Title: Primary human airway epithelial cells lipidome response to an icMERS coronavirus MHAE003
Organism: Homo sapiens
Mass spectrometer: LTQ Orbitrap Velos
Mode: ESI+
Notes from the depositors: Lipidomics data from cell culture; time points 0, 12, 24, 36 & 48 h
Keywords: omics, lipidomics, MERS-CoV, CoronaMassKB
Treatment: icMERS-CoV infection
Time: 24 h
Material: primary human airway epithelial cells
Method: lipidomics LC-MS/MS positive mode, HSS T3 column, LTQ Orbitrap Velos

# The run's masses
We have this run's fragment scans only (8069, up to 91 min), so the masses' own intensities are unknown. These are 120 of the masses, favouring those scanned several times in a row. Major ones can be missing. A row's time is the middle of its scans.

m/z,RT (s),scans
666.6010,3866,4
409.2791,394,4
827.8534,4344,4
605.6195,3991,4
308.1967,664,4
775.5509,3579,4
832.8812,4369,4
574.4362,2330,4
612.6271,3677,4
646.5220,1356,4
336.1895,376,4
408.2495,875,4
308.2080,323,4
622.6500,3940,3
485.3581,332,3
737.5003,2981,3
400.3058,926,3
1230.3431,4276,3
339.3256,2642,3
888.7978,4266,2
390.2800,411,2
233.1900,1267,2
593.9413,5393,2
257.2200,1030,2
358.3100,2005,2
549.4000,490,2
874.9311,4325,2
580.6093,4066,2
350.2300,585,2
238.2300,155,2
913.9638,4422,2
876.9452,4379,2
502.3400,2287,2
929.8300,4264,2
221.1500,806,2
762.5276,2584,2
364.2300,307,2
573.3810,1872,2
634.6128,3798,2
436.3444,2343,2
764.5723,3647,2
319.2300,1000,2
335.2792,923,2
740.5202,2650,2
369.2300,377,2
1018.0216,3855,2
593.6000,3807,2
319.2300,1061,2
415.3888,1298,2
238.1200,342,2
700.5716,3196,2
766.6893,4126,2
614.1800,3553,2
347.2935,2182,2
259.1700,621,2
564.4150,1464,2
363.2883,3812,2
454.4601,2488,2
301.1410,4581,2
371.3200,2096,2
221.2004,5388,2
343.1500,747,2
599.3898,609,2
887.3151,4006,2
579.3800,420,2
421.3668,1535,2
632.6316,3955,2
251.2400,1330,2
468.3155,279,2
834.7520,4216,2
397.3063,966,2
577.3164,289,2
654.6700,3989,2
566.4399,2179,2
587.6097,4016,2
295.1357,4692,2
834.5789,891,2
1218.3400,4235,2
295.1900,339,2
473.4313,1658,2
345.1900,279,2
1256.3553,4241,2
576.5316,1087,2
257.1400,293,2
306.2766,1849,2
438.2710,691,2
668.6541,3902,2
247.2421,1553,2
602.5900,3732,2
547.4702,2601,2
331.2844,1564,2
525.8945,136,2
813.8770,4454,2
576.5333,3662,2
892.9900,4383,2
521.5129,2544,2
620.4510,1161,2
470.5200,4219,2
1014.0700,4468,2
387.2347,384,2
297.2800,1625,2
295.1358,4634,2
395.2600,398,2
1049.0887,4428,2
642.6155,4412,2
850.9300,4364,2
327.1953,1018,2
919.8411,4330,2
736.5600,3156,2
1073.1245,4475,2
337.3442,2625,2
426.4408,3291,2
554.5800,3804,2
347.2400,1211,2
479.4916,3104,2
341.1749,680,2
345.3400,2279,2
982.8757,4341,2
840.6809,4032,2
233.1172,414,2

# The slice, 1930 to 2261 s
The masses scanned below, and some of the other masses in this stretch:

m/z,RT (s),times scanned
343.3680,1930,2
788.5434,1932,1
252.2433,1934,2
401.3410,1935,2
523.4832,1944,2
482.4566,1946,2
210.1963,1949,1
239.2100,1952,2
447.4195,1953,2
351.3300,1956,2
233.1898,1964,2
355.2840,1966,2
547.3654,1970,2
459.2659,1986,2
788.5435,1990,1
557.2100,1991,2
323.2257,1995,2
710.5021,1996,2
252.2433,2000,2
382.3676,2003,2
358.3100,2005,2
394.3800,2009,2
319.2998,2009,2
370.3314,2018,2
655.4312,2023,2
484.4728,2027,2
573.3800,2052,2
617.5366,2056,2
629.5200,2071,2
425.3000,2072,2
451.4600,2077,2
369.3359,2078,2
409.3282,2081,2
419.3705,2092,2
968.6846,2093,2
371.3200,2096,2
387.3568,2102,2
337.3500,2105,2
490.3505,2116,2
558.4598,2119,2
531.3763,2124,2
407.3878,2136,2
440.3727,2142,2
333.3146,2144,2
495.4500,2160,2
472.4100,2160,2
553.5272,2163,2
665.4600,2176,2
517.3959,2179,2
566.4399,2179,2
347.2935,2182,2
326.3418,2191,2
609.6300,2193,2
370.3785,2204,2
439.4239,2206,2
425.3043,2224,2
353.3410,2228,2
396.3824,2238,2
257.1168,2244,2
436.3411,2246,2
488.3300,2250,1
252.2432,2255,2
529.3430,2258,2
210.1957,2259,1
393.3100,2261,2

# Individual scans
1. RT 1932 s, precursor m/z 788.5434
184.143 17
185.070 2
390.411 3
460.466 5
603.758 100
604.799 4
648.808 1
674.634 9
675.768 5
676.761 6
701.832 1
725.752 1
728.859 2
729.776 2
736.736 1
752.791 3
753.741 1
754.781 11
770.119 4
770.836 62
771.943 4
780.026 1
Tentative composition C42H79NO10P+. Some main peaks are unassigned, so the spectrum may be mixed.

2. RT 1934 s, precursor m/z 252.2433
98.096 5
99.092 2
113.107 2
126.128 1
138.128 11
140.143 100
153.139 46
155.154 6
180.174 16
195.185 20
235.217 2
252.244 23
C15H30N3+; most likely C15H29N3 as [M+H]+. No structure assigned. Estimated probability 0.98.
Peak assignments: 252.244 precursor; 195.185 C12H23N2+ (loss of C3H7N); 180.174 C12H22N+ (loss of C3H8N2); 155.154 C9H19N2+ (loss of C6H11N); 153.139 C9H17N2+ (loss of C6H13N); 140.143 C9H18N+; 138.128 C9H16N+; 98.096 C6H12N+

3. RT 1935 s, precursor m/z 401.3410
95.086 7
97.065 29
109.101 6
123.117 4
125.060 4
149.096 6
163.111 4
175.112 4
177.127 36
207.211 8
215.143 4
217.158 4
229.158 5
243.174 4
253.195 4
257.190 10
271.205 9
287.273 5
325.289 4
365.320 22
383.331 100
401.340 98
C27H44O2, [M+H]+: 7-alpha-hydroxy-4-cholesten-3-one or an isomer (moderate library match). CC(C)CCCC(C)C1CCC2C3C(O)CC4=CC(=O)CCC4(C)C3CCC12C Ambiguous: 7alpha-Hydroxy-4-cholesten-3-one (CC(C)CCCC(C)C1CCC2C3C(O)C=C4CC(=O)CCC4(C)C3CCC12C) fits too.
Peak assignments: 401.340 precursor; 383.331 C27H43O+ (loss of H2O); 365.320 C27H41+ (loss of 2 H2O); 325.289 C24H37+ (loss of C3H8O2); 287.273 C21H35+; 271.205 C19H27O+; 257.190 C18H25O+; 229.158 C16H21O+; 217.158 C15H21O+; 207.211 C15H27+; 177.127 C12H17O+; 175.112 C12H15O+; 163.111 C11H15O+; 149.096 C10H13O+; 125.060 C7H9O2+; 123.117 C9H15+; 109.101 C8H13+; 97.065 C6H9O+; 95.086 C7H11+

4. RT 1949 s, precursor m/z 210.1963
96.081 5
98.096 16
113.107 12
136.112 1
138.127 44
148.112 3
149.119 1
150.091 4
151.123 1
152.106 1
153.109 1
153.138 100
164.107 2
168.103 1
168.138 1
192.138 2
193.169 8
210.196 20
C12H24N3+; most likely C12H23N3 as [M+H]+. No structure assigned. Estimated probability 0.85.
Peak assignments: 210.196 precursor; 193.169 C12H21N2+ (loss of NH3); 153.138 C9H17N2+ (loss of C3H7N); 138.127 C9H16N+ (loss of C3H8N2); 113.107 C6H13N2+ (loss of C6H11N); 98.096 C6H12N+; 96.081 C6H10N+

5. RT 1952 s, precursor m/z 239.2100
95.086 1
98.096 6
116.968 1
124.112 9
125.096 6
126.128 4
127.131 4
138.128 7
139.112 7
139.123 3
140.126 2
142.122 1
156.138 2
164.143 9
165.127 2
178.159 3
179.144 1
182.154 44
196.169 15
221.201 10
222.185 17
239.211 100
Composition C14H27N2O+; not identified further. Estimated probability 0.95.
Peak assignments: 239.211 precursor; 222.185 C14H24NO+ (loss of NH3); 221.201 C14H25N2+ (loss of H2O); 196.169 C12H22NO+ (loss of C2H5N); 182.154 C11H20NO+ (loss of C3H7N); 178.159 C12H20N+ (loss of C2H7NO); 165.127 C11H17O+ (loss of C3H10N2); 164.143 C11H18N+ (loss of C3H9NO); 139.123 C8H15N2+; 139.112 C9H15O+; 138.128 C9H16N+; 126.128 C8H16N+; 125.096 C8H13O+; 124.112 C8H14N+; 98.096 C6H12N+

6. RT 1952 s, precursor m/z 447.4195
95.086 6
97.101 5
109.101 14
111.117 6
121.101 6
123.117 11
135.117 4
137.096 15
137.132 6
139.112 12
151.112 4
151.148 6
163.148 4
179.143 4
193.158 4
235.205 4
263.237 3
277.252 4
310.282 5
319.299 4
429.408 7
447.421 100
Composition C30H55O2+; not identified further. Estimated probability 0.91.
Peak assignments: 447.421 precursor; 429.408 C30H53O+ (loss of H2O); 319.299 C22H39O+; 277.252 C19H33O+; 263.237 C18H31O+; 235.205 C16H27O+; 193.158 C13H21O+; 179.143 C12H19O+; 163.148 C12H19+; 151.148 C11H19+; 151.112 C10H15O+; 139.112 C9H15O+; 137.132 C10H17+; 137.096 C9H13O+; 135.117 C10H15+; 123.117 C9H15+; 121.101 C9H13+; 111.117 C8H15+; 109.101 C8H13+; 97.101 C7H13+; 95.086 C7H11+

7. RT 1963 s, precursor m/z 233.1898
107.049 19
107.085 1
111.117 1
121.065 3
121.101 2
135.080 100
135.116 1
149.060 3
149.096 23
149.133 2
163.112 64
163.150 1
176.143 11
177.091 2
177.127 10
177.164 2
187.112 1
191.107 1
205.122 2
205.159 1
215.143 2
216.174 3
Composition C16H25O+; not identified further. Estimated probability 1.00.
Possible structures for C16H24O [M+H]+ (probability): 6% 6-ethoxy-1,1,4,4-tetramethyl-2,3-dihydronaphthalene, CCOc1ccc2c(c1)C(C)(C)CCC2(C)C; 5% 3-ethyl-5,5,8,8-tetramethyl-6,7-dihydronaphthalen-2-ol, CCc1cc2c(cc1O)C(C)(C)CCC2(C)C; 89% other
Peak assignments: 177.127 C12H17O+ (loss of C4H8); 163.112 C11H15O+ (loss of C5H10); 149.096 C10H13O+ (loss of C6H12); 135.080 C9H11O+ (loss of C7H14); 107.049 C7H7O+

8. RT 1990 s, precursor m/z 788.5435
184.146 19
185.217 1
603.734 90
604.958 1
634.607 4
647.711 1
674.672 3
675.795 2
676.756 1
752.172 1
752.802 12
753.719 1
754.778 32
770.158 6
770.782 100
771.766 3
Tentative composition C42H79NO10P+. Some main peaks are unassigned, so the spectrum may be mixed.

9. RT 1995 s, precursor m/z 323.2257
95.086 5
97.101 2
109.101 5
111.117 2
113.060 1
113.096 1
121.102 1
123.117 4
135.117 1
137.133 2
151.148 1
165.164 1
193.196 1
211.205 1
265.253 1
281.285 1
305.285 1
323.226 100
By mass alone: 165.164 C12H21+, 151.148 C11H19+, 137.133 C10H17+, 135.117 C10H15+, 123.117 C9H15+, 121.102 C9H13+, 111.117 C8H15+, 109.101 C8H13+, 97.101 C7H13+, 95.086 C7H11+. Formula candidates: C16H35O4S+ 0.25; C17H31N4S+ 0.10.

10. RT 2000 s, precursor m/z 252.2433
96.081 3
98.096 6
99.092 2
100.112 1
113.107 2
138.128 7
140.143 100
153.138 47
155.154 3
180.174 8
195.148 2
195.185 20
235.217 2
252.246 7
C15H30N3+; most likely C15H29N3 as [M+H]+. No structure assigned. Estimated probability 0.98.
Peak assignments: 252.246 precursor; 195.185 C12H23N2+ (loss of C3H7N); 180.174 C12H22N+ (loss of C3H8N2); 153.138 C9H17N2+ (loss of C6H13N); 140.143 C9H18N+; 138.128 C9H16N+; 98.096 C6H12N+

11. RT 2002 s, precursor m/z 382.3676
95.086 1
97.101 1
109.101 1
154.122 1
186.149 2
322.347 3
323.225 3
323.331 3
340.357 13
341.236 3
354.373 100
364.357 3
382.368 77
Composition C24H48NO2+; not identified further. Estimated probability 0.99.
Peak assignments: 382.368 precursor; 354.373 C23H48NO+ (loss of CO); 340.357 C22H46NO+ (loss of C2H2O)

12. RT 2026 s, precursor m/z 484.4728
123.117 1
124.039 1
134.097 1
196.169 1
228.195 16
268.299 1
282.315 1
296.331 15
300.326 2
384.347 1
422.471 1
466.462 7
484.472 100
C30H62NO3+; most likely C30H61NO3 as [M+H]+. No structure assigned. Estimated probability 0.88. Class: Fatty Acyls.
Possible structures for C30H61NO3 [M+H]+ (probability): 10% CCCCCCCCCCCCCCCCCC[N+](C)([O-])CCCCCCCCCCC(=O)O (in silico); 4% 9-carboxynonyl-(2-hydroxyoctadecyl)-dimethylazanium, CCCCCCCCCCCCCCCCC(O)C[N+](C)(C)CCCCCCCCCC(=O)[O-]; 86% other
Peak assignments: 484.472 precursor; 466.462 C30H60NO2+ (loss of H2O); 300.326 C19H42NO+; 296.331 C20H42N+; 228.195 C13H26NO2+; 134.097 C9H12N+

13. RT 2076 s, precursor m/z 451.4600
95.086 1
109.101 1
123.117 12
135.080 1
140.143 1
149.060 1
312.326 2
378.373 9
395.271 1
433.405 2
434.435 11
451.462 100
C29H59N2O+; most likely C29H58N2O as [M+H]+. No structure assigned. Estimated probability 0.89.
Possible structures for C29H58N2O [M+H]+ (probability): 19% CCCCCCCCCCCCCCCCCCCC(=O)NC1CC(C)(C)NC(C)(C)C1 (in silico); 81% other
Peak assignments: 451.462 precursor; 434.435 C29H56NO+ (loss of NH3); 378.373 C25H48NO+ (loss of C4H11N); 312.326 C20H42NO+; 140.143 C9H18N+; 135.080 C9H11O+; 123.117 C9H15+; 109.101 C8H13+; 95.086 C7H11+

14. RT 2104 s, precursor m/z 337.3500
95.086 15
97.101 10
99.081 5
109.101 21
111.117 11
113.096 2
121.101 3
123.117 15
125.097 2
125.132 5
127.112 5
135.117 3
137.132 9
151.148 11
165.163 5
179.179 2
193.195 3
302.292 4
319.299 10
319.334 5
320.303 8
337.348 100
By mass alone: 137.132 C10H17+, 135.117 C10H15+, 125.132 C9H17+, 125.097 C8H13O+, 123.117 C9H15+, 121.101 C9H13+, 111.117 C8H15+, 109.101 C8H13+, 97.101 C7H13+, 95.086 C7H11+.

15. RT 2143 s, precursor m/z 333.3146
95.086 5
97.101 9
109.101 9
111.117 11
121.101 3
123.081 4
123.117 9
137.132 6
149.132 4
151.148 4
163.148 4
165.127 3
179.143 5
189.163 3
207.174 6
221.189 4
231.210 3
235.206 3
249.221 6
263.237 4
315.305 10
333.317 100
Composition C23H41O+; not identified further. Estimated probability 0.99.
Peak assignments: 333.317 precursor; 315.305 C23H39+ (loss of H2O); 263.237 C18H31O+ (loss of C5H10); 249.221 C17H29O+ (loss of C6H12); 235.206 C16H27O+ (loss of C7H14); 231.210 C17H27+; 221.189 C15H25O+; 207.174 C14H23O+; 189.163 C14H21+; 179.143 C12H19O+; 165.127 C11H17O+; 163.148 C12H19+; 151.148 C11H19+; 149.132 C11H17+; 137.132 C10H17+; 123.117 C9H15+; 123.081 C8H11O+; 121.101 C9H13+; 111.117 C8H15+; 109.101 C8H13+; 97.101 C7H13+; 95.086 C7H11+

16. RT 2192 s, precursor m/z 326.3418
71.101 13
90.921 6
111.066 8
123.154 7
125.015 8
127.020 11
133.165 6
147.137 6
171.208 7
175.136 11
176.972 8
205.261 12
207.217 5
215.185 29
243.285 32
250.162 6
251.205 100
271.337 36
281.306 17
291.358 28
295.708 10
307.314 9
By mass alone: 111.066 C4H7N4+.

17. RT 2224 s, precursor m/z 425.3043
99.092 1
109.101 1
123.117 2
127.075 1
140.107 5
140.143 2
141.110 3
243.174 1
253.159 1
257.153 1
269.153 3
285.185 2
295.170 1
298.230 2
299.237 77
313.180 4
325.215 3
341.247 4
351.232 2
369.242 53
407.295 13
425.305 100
Composition C28H41O3+; not identified further. Estimated probability 0.94.
Peak assignments: 425.305 precursor; 407.295 C28H39O2+ (loss of H2O); 369.242 C24H33O3+ (loss of C4H8); 341.247 C23H33O2+ (loss of C5H8O); 313.180 C20H25O3+; 299.237 C21H31O+

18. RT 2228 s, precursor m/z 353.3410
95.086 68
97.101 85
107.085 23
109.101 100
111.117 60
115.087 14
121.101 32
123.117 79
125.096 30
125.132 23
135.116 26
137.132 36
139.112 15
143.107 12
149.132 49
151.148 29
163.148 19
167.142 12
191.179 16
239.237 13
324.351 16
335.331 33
C23H45O2+; most likely C23H44O2 as [M+H]+. No structure assigned. Estimated probability 0.88.
Peak assignments: 335.331 C23H43O+ (loss of H2O); 239.237 C16H31O+; 191.179 C14H23+; 167.142 C11H19O+; 163.148 C12H19+; 151.148 C11H19+; 149.132 C11H17+; 143.107 C8H15O2+; 139.112 C9H15O+; 137.132 C10H17+; 135.116 C10H15+; 125.132 C9H17+; 125.096 C8H13O+; 123.117 C9H15+; 121.101 C9H13+; 111.117 C8H15+; 109.101 C8H13+; 107.085 C8H11+; 97.101 C7H13+; 95.086 C7H11+

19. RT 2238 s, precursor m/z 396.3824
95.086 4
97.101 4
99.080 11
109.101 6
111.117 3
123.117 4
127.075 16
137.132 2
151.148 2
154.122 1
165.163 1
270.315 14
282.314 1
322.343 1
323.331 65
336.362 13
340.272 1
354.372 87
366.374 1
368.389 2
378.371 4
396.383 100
C25H50NO2+; most likely C25H49NO2 as [M+H]+. No structure assigned. Estimated probability 0.79.
Peak assignments: 396.383 precursor; 378.371 C25H48NO+ (loss of H2O); 354.372 C23H48NO+ (loss of C2H2O); 336.362 C23H46N+ (loss of C2H4O2); 323.331 C22H43O+ (loss of C3H7NO); 270.315 C18H40N+; 127.075 C7H11O2+; 123.117 C9H15+; 109.101 C8H13+; 99.080 C6H11O+; 97.101 C7H13+; 95.086 C7H11+

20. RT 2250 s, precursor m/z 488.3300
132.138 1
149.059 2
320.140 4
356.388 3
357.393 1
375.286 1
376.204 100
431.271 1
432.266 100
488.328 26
C29H47NO3P+; most likely C29H46NO3P as [M+H]+. No structure assigned. Estimated probability 0.82.
Possible structures for C29H46NO3P [M+H]+ (probability): 10% CC(C)(C)c1cc(Nc2cc(C(C)(C)C)cc(C(C)(C)C)c2OP(C)(=O)O)cc(C(C)(C)C)c1; 90% other
Peak assignments: 488.328 precursor; 432.266 C25H39NO3P+ (loss of C4H8); 376.204 C21H31NO3P+; 320.140 C17H23NO3P+

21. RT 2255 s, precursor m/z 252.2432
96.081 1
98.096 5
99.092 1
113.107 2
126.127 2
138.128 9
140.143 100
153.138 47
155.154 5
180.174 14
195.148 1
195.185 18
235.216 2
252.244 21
C15H30N3+; most likely C15H29N3 as [M+H]+. No structure assigned. Estimated probability 0.98.
Peak assignments: 252.244 precursor; 195.185 C12H23N2+ (loss of C3H7N); 180.174 C12H22N+ (loss of C3H8N2); 155.154 C9H19N2+ (loss of C6H11N); 153.138 C9H17N2+ (loss of C6H13N); 140.143 C9H18N+; 138.128 C9H16N+; 98.096 C6H12N+

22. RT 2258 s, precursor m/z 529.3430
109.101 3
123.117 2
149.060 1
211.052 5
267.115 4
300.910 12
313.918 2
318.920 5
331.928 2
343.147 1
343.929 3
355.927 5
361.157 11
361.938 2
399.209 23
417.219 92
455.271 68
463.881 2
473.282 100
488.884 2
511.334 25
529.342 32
Mass differences fit H2O to 511.334, C4H8 to 473.282. Formula candidates: C32H50O4P+ 0.41; C34H45N2O3+ 0.17; C31H49N2O3S+ 0.10.

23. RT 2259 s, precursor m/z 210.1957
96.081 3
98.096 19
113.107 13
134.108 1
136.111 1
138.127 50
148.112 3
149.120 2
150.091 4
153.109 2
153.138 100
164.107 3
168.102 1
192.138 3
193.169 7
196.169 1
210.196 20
C12H24N3+; most likely C12H23N3 as [M+H]+. No structure assigned. Estimated probability 0.85.
Peak assignments: 210.196 precursor; 193.169 C12H21N2+ (loss of NH3); 153.138 C9H17N2+ (loss of C3H7N); 138.127 C9H16N+ (loss of C3H8N2); 113.107 C6H13N2+ (loss of C6H11N); 98.096 C6H12N+

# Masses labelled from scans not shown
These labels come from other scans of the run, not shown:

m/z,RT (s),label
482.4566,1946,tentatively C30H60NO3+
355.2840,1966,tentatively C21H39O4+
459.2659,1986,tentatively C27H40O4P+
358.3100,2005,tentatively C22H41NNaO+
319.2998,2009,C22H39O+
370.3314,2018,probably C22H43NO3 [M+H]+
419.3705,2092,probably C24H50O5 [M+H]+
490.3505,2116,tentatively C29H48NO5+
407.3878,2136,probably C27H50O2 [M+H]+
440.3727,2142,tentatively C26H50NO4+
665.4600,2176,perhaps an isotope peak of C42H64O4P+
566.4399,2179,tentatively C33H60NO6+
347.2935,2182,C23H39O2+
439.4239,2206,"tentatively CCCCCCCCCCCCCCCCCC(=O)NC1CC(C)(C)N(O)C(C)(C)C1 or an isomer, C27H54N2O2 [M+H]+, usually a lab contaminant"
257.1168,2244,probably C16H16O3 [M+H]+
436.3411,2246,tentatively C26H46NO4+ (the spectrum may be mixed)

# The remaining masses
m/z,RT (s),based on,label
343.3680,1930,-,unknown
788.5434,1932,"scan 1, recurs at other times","tentatively C42H79NO10P+ (the spectrum may be mixed) (perhaps background, or a peak's tail)"
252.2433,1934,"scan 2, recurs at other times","probably C15H29N3 [M+H]+ (perhaps background, or a peak's tail)"
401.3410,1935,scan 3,"tentatively 7-alpha-hydroxy-4-cholesten-3-one or an isomer, C27H44O2 [M+H]+"
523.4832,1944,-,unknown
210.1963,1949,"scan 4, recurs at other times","probably C12H23N3 [M+H]+ (perhaps background, or a peak's tail)"
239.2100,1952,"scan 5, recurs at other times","C14H27N2O+ (perhaps background, or a peak's tail)"
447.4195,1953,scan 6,C30H55O2+
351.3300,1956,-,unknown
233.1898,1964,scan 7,C16H25O+
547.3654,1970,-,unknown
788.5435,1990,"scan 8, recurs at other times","tentatively C42H79NO10P+ (the spectrum may be mixed) (perhaps background, or a peak's tail)"
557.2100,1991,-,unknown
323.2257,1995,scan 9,unknown
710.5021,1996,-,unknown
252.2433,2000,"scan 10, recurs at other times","probably C15H29N3 [M+H]+ (perhaps background, or a peak's tail)"
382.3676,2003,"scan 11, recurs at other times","C24H48NO2+ (perhaps background, or a peak's tail)"
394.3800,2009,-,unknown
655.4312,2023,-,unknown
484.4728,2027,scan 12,probably C30H61NO3 [M+H]+
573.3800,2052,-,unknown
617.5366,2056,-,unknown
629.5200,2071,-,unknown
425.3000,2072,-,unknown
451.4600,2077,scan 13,probably C29H58N2O [M+H]+
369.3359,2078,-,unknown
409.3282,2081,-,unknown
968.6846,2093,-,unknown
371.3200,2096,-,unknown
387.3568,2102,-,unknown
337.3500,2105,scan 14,unknown
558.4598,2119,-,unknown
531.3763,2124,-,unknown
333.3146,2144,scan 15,C23H41O+
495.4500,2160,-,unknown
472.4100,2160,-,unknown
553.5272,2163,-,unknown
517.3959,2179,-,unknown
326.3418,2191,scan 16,unknown
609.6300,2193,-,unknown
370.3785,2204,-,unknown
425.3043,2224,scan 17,C28H41O3+
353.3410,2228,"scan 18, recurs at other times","probably C23H44O2 [M+H]+ (perhaps background, or a peak's tail)"
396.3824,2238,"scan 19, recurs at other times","probably C25H49NO2 [M+H]+ (perhaps background, or a peak's tail)"
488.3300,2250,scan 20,probably C29H46NO3P [M+H]+
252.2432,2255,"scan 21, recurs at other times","probably C15H29N3 [M+H]+ (perhaps background, or a peak's tail)"
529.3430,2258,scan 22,unknown
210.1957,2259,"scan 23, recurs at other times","probably C12H23N3 [M+H]+ (perhaps background, or a peak's tail)"
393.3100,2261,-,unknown